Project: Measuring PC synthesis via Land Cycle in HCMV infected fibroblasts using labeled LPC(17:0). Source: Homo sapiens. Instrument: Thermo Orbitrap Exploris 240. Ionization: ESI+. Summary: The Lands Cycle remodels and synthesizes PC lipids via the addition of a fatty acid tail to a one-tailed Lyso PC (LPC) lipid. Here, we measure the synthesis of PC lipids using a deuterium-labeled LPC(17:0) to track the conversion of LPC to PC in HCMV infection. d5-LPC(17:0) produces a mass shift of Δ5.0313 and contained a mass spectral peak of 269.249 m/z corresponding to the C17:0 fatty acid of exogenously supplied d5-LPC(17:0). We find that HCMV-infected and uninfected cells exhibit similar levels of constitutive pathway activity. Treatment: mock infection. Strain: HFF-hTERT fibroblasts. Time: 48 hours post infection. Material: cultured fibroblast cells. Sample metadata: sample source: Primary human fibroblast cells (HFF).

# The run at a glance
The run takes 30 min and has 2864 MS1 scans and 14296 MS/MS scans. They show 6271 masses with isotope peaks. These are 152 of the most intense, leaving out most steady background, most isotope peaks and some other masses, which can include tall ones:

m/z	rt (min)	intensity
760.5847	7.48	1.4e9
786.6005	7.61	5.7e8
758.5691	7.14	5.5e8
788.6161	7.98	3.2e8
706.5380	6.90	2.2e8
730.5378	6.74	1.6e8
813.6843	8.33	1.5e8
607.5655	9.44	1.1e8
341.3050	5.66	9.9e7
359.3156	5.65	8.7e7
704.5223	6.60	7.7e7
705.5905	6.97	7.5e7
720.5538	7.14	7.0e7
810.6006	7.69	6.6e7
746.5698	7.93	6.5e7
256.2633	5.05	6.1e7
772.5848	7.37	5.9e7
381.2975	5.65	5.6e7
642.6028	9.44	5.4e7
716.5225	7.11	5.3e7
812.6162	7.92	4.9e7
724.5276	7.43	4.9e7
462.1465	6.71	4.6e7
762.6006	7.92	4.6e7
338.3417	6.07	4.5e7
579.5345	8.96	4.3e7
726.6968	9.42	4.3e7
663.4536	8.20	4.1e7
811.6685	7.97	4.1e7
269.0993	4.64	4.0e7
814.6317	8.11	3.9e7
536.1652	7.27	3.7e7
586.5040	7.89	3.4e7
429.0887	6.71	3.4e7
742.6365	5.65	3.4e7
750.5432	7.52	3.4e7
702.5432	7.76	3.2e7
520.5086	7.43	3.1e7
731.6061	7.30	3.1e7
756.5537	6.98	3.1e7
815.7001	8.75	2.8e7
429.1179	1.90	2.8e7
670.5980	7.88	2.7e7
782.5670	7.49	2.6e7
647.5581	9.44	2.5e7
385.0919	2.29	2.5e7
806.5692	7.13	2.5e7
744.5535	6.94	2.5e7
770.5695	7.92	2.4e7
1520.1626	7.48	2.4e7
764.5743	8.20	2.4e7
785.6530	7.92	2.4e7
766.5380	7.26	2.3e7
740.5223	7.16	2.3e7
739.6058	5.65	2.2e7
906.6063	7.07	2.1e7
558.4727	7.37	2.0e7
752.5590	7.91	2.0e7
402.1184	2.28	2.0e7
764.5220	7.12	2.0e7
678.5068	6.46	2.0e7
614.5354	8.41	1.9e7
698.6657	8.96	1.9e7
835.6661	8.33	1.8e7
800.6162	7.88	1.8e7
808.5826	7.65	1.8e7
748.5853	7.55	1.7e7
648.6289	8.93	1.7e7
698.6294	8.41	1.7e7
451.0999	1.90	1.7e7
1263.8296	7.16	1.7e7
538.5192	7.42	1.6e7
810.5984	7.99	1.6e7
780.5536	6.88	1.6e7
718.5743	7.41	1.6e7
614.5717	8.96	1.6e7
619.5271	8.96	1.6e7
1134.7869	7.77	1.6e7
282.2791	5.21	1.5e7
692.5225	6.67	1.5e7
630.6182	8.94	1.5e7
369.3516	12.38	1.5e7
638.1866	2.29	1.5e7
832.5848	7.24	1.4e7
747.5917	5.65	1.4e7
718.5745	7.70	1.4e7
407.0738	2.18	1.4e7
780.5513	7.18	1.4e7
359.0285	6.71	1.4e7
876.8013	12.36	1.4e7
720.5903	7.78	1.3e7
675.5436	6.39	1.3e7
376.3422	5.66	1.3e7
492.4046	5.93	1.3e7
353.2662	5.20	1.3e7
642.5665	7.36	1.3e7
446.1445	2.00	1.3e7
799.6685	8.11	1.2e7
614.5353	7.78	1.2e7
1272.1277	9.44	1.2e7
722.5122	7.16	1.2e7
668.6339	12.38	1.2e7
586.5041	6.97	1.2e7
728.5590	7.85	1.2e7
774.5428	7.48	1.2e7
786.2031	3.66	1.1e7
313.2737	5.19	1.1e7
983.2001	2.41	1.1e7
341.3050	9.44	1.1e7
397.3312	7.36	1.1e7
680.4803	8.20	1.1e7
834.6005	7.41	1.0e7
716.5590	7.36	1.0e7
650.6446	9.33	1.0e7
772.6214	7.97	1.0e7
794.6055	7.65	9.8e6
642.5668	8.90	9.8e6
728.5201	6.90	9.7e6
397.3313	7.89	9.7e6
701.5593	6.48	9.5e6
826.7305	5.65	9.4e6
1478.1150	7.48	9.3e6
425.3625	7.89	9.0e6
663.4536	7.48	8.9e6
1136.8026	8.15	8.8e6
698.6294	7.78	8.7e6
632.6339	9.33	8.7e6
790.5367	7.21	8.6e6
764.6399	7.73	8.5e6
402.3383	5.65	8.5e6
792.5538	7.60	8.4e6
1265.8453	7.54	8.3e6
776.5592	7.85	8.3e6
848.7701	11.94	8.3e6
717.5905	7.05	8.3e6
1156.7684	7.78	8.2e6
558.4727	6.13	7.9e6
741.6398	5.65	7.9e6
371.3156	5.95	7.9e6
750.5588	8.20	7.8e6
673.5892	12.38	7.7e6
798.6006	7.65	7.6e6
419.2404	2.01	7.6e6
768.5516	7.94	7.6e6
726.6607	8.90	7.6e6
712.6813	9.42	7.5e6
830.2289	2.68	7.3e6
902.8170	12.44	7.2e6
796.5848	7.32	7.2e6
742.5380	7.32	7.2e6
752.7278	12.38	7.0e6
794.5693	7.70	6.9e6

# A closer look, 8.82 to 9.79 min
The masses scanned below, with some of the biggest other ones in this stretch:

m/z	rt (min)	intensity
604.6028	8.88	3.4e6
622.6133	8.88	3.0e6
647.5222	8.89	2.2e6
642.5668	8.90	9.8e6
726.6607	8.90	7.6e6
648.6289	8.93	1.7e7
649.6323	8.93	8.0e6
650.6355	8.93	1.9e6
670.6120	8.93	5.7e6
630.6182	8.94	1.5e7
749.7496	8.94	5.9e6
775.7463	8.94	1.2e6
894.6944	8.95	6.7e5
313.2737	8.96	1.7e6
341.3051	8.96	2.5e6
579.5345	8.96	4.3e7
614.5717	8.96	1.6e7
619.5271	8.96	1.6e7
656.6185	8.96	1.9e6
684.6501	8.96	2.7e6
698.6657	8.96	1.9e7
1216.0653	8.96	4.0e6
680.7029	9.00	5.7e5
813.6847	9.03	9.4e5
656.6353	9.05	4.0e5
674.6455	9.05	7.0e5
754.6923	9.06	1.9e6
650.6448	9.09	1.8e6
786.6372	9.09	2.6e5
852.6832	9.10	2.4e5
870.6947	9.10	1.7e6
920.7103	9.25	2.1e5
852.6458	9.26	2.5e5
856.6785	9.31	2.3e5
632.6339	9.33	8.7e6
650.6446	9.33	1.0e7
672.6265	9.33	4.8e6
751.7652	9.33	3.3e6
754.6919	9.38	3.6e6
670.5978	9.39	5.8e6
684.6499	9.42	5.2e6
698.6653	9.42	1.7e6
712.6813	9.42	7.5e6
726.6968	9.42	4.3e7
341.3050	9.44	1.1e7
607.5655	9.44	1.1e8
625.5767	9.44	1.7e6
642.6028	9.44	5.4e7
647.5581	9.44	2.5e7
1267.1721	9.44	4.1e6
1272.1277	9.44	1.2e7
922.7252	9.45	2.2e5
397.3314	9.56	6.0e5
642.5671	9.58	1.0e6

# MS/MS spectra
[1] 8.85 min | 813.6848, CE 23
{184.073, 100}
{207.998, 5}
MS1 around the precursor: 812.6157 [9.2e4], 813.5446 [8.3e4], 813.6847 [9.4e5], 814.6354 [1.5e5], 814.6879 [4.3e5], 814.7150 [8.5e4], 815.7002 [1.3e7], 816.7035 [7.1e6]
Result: Likely formula C47H93N2O6P ([M+H]+, ion C47H94N2O6P+). Estimated probability 0.98.
Peak formulas, by exact mass:
m/z 184.073 C5H15NO4P+

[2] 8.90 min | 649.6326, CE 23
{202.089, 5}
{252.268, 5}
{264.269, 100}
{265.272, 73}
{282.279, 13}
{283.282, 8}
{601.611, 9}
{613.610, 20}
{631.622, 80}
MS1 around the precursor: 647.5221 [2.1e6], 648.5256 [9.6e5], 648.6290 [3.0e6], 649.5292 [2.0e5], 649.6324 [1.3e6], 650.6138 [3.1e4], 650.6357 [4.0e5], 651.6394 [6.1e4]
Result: Composition C42H82NO3+; not identified further. The selected precursor is its M+1 isotope peak.

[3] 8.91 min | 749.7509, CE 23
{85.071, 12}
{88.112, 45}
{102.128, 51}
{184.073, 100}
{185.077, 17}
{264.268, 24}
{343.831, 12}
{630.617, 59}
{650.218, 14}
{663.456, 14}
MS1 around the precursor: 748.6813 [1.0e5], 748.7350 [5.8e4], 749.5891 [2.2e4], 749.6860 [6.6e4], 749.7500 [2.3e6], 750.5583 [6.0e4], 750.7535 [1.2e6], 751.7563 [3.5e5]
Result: No formula scored well. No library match.

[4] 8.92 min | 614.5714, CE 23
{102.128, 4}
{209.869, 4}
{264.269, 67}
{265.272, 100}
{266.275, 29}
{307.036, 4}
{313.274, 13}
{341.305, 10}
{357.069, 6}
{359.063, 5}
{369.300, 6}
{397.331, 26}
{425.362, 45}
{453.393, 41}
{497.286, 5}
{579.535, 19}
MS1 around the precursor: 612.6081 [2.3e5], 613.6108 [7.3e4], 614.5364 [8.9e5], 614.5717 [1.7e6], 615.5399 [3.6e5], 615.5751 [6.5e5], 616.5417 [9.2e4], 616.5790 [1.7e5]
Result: Best ion formula, uncertain: C37H76NO5+. Much of the strong signal is not assigned to this ion.

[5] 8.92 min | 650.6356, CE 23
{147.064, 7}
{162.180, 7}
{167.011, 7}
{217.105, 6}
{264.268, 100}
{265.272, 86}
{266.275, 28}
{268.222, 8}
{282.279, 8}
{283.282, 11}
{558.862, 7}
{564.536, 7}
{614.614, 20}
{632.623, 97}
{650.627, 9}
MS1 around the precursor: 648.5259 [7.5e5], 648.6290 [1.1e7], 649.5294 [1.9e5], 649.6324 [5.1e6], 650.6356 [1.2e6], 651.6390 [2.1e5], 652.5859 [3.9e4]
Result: Best ion formula, uncertain: C42H82NO3+. The selected precursor is its M+2 isotope peak.

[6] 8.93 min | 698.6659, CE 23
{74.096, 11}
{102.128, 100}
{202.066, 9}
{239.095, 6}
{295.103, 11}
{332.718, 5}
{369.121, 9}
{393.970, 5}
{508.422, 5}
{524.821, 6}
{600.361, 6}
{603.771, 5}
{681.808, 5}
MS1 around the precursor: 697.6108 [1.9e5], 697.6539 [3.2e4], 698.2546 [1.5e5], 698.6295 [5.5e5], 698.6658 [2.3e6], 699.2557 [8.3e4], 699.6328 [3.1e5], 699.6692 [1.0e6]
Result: Tentatively the lipid Cer 43:0;O4 (C43H87NO5, [M+H]+). A better scan would help confirm this. Estimated probability 0.67.
Peak formulas, by exact mass:
m/z 74.096 C4H12N+
m/z 102.128 C6H16N+

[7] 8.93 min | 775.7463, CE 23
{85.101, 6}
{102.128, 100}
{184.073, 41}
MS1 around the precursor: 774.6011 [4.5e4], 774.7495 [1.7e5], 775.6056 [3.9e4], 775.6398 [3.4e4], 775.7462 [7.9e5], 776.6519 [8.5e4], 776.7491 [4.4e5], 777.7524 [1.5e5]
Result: No formula scored well. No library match.

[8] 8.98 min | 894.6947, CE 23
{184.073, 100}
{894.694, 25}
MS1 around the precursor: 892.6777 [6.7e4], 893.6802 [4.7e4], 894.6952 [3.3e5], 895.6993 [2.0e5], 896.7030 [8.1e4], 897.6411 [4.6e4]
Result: Likely formula C52H96NO8P ([M+H]+, ion C52H97NO8P+). Estimated probability 0.84.
Peak formulas, by exact mass:
m/z 184.073 C5H15NO4P+
m/z 894.694 C52H97NO8P+ (precursor)

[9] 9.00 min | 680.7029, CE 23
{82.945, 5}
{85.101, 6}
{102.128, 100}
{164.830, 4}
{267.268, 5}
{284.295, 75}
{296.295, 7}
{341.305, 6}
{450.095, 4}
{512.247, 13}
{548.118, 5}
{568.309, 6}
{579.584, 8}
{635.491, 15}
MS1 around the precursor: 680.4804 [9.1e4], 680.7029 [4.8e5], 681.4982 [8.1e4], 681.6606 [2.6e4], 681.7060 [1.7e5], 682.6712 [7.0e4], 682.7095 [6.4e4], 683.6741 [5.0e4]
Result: Ranked ion formulas (unconfirmed): C43H90N3O2+, score 0.15. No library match.

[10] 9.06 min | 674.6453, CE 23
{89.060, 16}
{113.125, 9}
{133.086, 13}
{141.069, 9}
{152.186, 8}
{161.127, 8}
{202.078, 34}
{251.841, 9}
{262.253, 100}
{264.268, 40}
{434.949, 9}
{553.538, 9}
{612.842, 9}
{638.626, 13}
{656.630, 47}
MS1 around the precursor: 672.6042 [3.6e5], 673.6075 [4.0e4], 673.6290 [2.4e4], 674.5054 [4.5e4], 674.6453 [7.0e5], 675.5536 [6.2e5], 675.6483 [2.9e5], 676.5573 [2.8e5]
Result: Tentatively the lipid Cer 44:3;O2 (C44H83NO3, [M+H]+). A better scan would help confirm this. Estimated probability 0.51.
Peak formulas, by exact mass:
m/z 141.069 C11H9+
m/z 262.253 C18H32N+
m/z 264.268 C18H34N+

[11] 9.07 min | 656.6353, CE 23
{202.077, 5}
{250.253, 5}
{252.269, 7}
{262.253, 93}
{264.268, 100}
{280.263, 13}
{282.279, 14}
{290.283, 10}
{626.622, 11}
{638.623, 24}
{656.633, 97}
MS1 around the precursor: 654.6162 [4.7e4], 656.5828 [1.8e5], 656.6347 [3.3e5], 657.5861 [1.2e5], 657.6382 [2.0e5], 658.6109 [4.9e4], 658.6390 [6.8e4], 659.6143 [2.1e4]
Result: Comes out with scan 10, and the two masses fit one molecule, C44H83NO3, as [M+H]+ there and [M+H-H2O]+ here. So this ion is probably C44H82NO2+.
Peak formulas, by exact mass:
m/z 250.253 C17H32N+
m/z 252.269 C17H34N+
m/z 262.253 C18H32N+
m/z 264.268 C18H34N+
m/z 280.263 C18H34NO+
m/z 282.279 C18H36NO+
m/z 290.283 C20H36N+
m/z 626.622 C43H80NO+ (CH2O lost)
m/z 638.623 C44H80NO+ (H2O lost)
m/z 656.633 C44H82NO2+ (precursor)

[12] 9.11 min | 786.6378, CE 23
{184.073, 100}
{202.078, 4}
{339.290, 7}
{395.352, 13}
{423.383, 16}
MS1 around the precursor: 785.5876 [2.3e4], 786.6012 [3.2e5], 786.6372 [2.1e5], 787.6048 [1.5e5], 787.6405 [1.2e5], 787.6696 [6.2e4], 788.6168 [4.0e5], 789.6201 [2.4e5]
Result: Composition C45H89NO7P+; not identified further. Estimated probability 0.99. Likely class: Glycerophospholipids.
Peak formulas, by exact mass:
m/z 184.073 C5H15NO4P+
m/z 339.290 C21H39O3+
m/z 395.352 C25H47O3+
m/z 423.383 C27H51O3+

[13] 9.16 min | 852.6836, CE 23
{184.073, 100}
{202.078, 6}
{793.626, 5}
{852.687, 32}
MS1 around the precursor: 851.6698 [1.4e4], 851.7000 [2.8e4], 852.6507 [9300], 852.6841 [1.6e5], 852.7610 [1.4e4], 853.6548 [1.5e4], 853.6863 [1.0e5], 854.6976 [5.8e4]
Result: Level 3: PC O-42:4 | C50H94NO7P | [M+H]+.
Peak formulas, by exact mass:
m/z 184.073 C5H15NO4P+
m/z 852.687 C50H95NO7P+ (precursor)

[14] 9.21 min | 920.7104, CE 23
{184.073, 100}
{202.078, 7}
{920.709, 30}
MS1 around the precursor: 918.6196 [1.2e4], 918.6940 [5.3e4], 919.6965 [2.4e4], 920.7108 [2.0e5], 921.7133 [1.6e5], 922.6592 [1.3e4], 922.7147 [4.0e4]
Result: phosphatidylcholine; PC 46:5; C54H98NO8P; [M+H]+. Only the total of carbons and double bonds is known.
Peak formulas, by exact mass:
m/z 184.073 C5H15NO4P+
m/z 920.709 C54H99NO8P+ (precursor)

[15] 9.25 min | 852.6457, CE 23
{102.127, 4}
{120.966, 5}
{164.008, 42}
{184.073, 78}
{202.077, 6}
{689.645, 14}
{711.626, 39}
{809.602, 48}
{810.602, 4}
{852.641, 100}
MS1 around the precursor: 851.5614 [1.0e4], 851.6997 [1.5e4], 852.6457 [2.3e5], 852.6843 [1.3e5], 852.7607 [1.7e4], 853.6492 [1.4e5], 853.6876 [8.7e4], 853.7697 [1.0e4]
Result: Composition C47H92NNaO8P+; not identified further. Estimated probability 0.90.
Peak formulas, by exact mass:
m/z 102.127 C6H16N+
m/z 164.008 C2H8NNaO4P+
m/z 689.645 C45H85O4+
m/z 711.626 C45H84NaO4+
m/z 809.602 C45H87NaO8P+ (C2H5N lost)
m/z 852.641 C47H92NNaO8P+ (precursor)

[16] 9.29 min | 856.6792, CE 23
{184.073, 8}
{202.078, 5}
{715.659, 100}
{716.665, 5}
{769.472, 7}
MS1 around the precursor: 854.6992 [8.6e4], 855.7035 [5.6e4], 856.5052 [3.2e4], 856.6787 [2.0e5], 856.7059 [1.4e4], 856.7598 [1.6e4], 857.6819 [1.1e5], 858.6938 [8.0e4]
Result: Composition C49H95NO8P+; not identified further. Estimated probability 1.00.
Peak formulas, by exact mass:
m/z 184.073 C5H15NO4P+
m/z 715.659 C47H87O4+

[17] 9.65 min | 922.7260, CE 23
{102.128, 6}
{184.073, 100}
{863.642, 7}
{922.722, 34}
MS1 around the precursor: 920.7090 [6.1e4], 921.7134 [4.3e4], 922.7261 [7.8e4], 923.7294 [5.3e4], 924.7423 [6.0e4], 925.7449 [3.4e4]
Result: Lipid: PC 46:4 (C54H100NO8P, [M+H]+).
Peak formulas, by exact mass:
m/z 102.128 C6H16N+
m/z 184.073 C5H15NO4P+
m/z 922.722 C54H101NO8P+ (precursor)

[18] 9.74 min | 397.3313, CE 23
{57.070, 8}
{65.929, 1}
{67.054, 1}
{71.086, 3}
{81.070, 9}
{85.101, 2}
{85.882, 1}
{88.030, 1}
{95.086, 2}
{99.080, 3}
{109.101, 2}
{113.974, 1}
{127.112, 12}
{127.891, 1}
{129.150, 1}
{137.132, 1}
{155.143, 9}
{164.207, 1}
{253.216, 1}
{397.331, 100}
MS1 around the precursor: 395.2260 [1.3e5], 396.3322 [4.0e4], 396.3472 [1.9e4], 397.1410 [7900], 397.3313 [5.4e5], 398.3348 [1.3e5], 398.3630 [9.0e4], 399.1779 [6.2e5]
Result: Composition C24H45O4+; not identified further. May be an in-source fragment. Estimated probability 0.99.
Peak formulas, by exact mass:
m/z 57.070 C4H9+
m/z 67.054 C5H7+
m/z 71.086 C5H11+
m/z 81.070 C6H9+
m/z 85.101 C6H13+
m/z 95.086 C7H11+
m/z 99.080 C6H11O+
m/z 109.101 C8H13+
m/z 127.112 C8H15O+
m/z 137.132 C10H17+
m/z 155.143 C10H19O+
m/z 253.216 C16H29O2+
m/z 397.331 C24H45O4+ (precursor)

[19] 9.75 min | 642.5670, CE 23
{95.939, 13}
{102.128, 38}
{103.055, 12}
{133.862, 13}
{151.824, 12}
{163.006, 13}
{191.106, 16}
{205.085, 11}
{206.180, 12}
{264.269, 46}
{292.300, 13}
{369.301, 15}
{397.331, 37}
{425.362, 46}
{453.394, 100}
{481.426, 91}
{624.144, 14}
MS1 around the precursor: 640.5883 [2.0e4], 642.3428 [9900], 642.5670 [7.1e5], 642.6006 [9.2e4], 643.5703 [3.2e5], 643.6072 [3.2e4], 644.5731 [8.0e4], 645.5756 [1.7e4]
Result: Composition C38H76NO6+; not identified further. Estimated probability 0.98.
Peak formulas, by exact mass:
m/z 103.055 C8H7+
m/z 191.106 C12H15O2+
m/z 205.085 C12H13O3+
m/z 264.269 C18H34N+
m/z 292.300 C20H38N+
m/z 369.301 C22H41O4+
m/z 397.331 C24H45O4+
m/z 425.362 C26H49O4+
m/z 453.394 C28H53O4+
m/z 481.426 C30H57O4+

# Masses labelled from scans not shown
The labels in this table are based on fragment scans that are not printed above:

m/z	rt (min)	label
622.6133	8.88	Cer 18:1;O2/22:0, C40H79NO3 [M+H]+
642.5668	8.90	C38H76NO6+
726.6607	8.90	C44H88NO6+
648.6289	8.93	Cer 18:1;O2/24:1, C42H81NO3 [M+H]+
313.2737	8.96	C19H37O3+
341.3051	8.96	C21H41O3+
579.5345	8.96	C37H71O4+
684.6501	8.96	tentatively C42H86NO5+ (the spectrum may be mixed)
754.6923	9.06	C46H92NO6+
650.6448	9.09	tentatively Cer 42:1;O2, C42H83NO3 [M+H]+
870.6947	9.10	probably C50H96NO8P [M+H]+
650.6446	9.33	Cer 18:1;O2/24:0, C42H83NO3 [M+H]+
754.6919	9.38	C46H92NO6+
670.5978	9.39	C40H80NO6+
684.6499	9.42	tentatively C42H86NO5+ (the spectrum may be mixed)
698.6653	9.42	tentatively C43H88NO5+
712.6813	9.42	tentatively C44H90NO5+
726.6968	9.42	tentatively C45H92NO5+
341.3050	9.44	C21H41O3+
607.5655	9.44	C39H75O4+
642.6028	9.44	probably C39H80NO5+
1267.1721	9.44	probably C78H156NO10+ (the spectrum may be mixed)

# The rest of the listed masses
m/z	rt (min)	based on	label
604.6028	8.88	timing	probably [M+H-H2O]+ of the molecule that gives 622.6133 (Cer 18:1;O2/22:0)
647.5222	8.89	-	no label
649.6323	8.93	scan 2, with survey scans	probably an isotope peak of 648.6289
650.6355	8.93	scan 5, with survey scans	probably an isotope peak of 648.6289
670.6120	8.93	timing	probably [M+Na]+ of the molecule that gives 648.6289 (Cer 18:1;O2/24:1)
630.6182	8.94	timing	probably [M+H-H2O]+ of the molecule that gives 648.6289 (Cer 18:1;O2/24:1)
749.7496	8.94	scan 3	no label
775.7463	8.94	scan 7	no label
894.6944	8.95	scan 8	probably C52H96NO8P [M+H]+
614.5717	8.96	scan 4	tentatively C37H76NO5+ (the spectrum may be mixed), which with 619.5271 and 1216.0653 fits [M+NH4]+ of C37H72O5
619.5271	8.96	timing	probably [M+Na]+ of the molecule that gives 614.5717 (tentatively C37H72O5)
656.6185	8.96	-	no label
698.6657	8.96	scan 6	tentatively Cer 43:0;O4, C43H87NO5 [M+H]+
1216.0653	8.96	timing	probably [2M+Na]+ of the molecule that gives 614.5717 (tentatively C37H72O5)
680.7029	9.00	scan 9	no label
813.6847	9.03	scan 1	probably C47H93N2O6P [M+H]+
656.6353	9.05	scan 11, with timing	probably [M+H-H2O]+ of the molecule that gives 674.6455 (tentatively Cer 44:3;O2)
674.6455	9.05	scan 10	tentatively Cer 44:3;O2, C44H83NO3 [M+H]+
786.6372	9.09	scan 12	C45H89NO7P+
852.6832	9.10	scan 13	PC O-42:4, C50H94NO7P [M+H]+
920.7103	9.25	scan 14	PC 46:5, C54H98NO8P [M+H]+
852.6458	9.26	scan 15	C47H92NNaO8P+
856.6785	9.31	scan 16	C49H95NO8P+
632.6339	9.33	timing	probably [M+H-H2O]+ of the molecule that gives 650.6446 (Cer 18:1;O2/24:0)
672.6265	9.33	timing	probably [M+Na]+ of the molecule that gives 650.6446 (Cer 18:1;O2/24:0)
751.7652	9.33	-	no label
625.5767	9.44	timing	probably [M+H]+ of the molecule that gives 642.6028 (C39H76O5)
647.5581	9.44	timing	probably [M+Na]+ of the molecule that gives 642.6028 (C39H76O5)
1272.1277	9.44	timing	probably [2M+Na]+ of the molecule that gives 642.6028 (C39H76O5)
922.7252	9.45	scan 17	PC 46:4, C54H100NO8P [M+H]+
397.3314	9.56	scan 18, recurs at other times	C24H45O4+ (perhaps background, or a peak's tail)
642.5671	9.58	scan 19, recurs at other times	C38H76NO6+ (perhaps background, or a peak's tail)

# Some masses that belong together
- At 8.88 min, 2 masses probably come from one molecule, Cer 18:1;O2/22:0 (C40H79NO3): 622.6133 [M+H]+ and 604.6028 [M+H-H2O]+.
- At 8.93 min, 3 masses probably come from one molecule, Cer 18:1;O2/24:1 (C42H81NO3): 648.6289 [M+H]+, 670.6120 [M+Na]+ and 630.6182 [M+H-H2O]+.
- At 8.96 min, 3 masses probably come from one molecule, C37H72O5: 614.5717 [M+NH4]+, 619.5271 [M+Na]+ and 1216.0653 [2M+Na]+.
- At 9.05 min, 2 masses probably come from one molecule, tentatively Cer 44:3;O2 (C44H83NO3): 674.6455 [M+H]+ and 656.6353 [M+H-H2O]+.
- At 9.33 min, 3 masses probably come from one molecule, Cer 18:1;O2/24:0 (C42H83NO3): 650.6446 [M+H]+, 672.6265 [M+Na]+ and 632.6339 [M+H-H2O]+.
- At 9.44 min, 4 masses probably come from one molecule, C39H76O5: 642.6028 [M+NH4]+, 625.5767 [M+H]+, 647.5581 [M+Na]+ and 1272.1277 [2M+Na]+.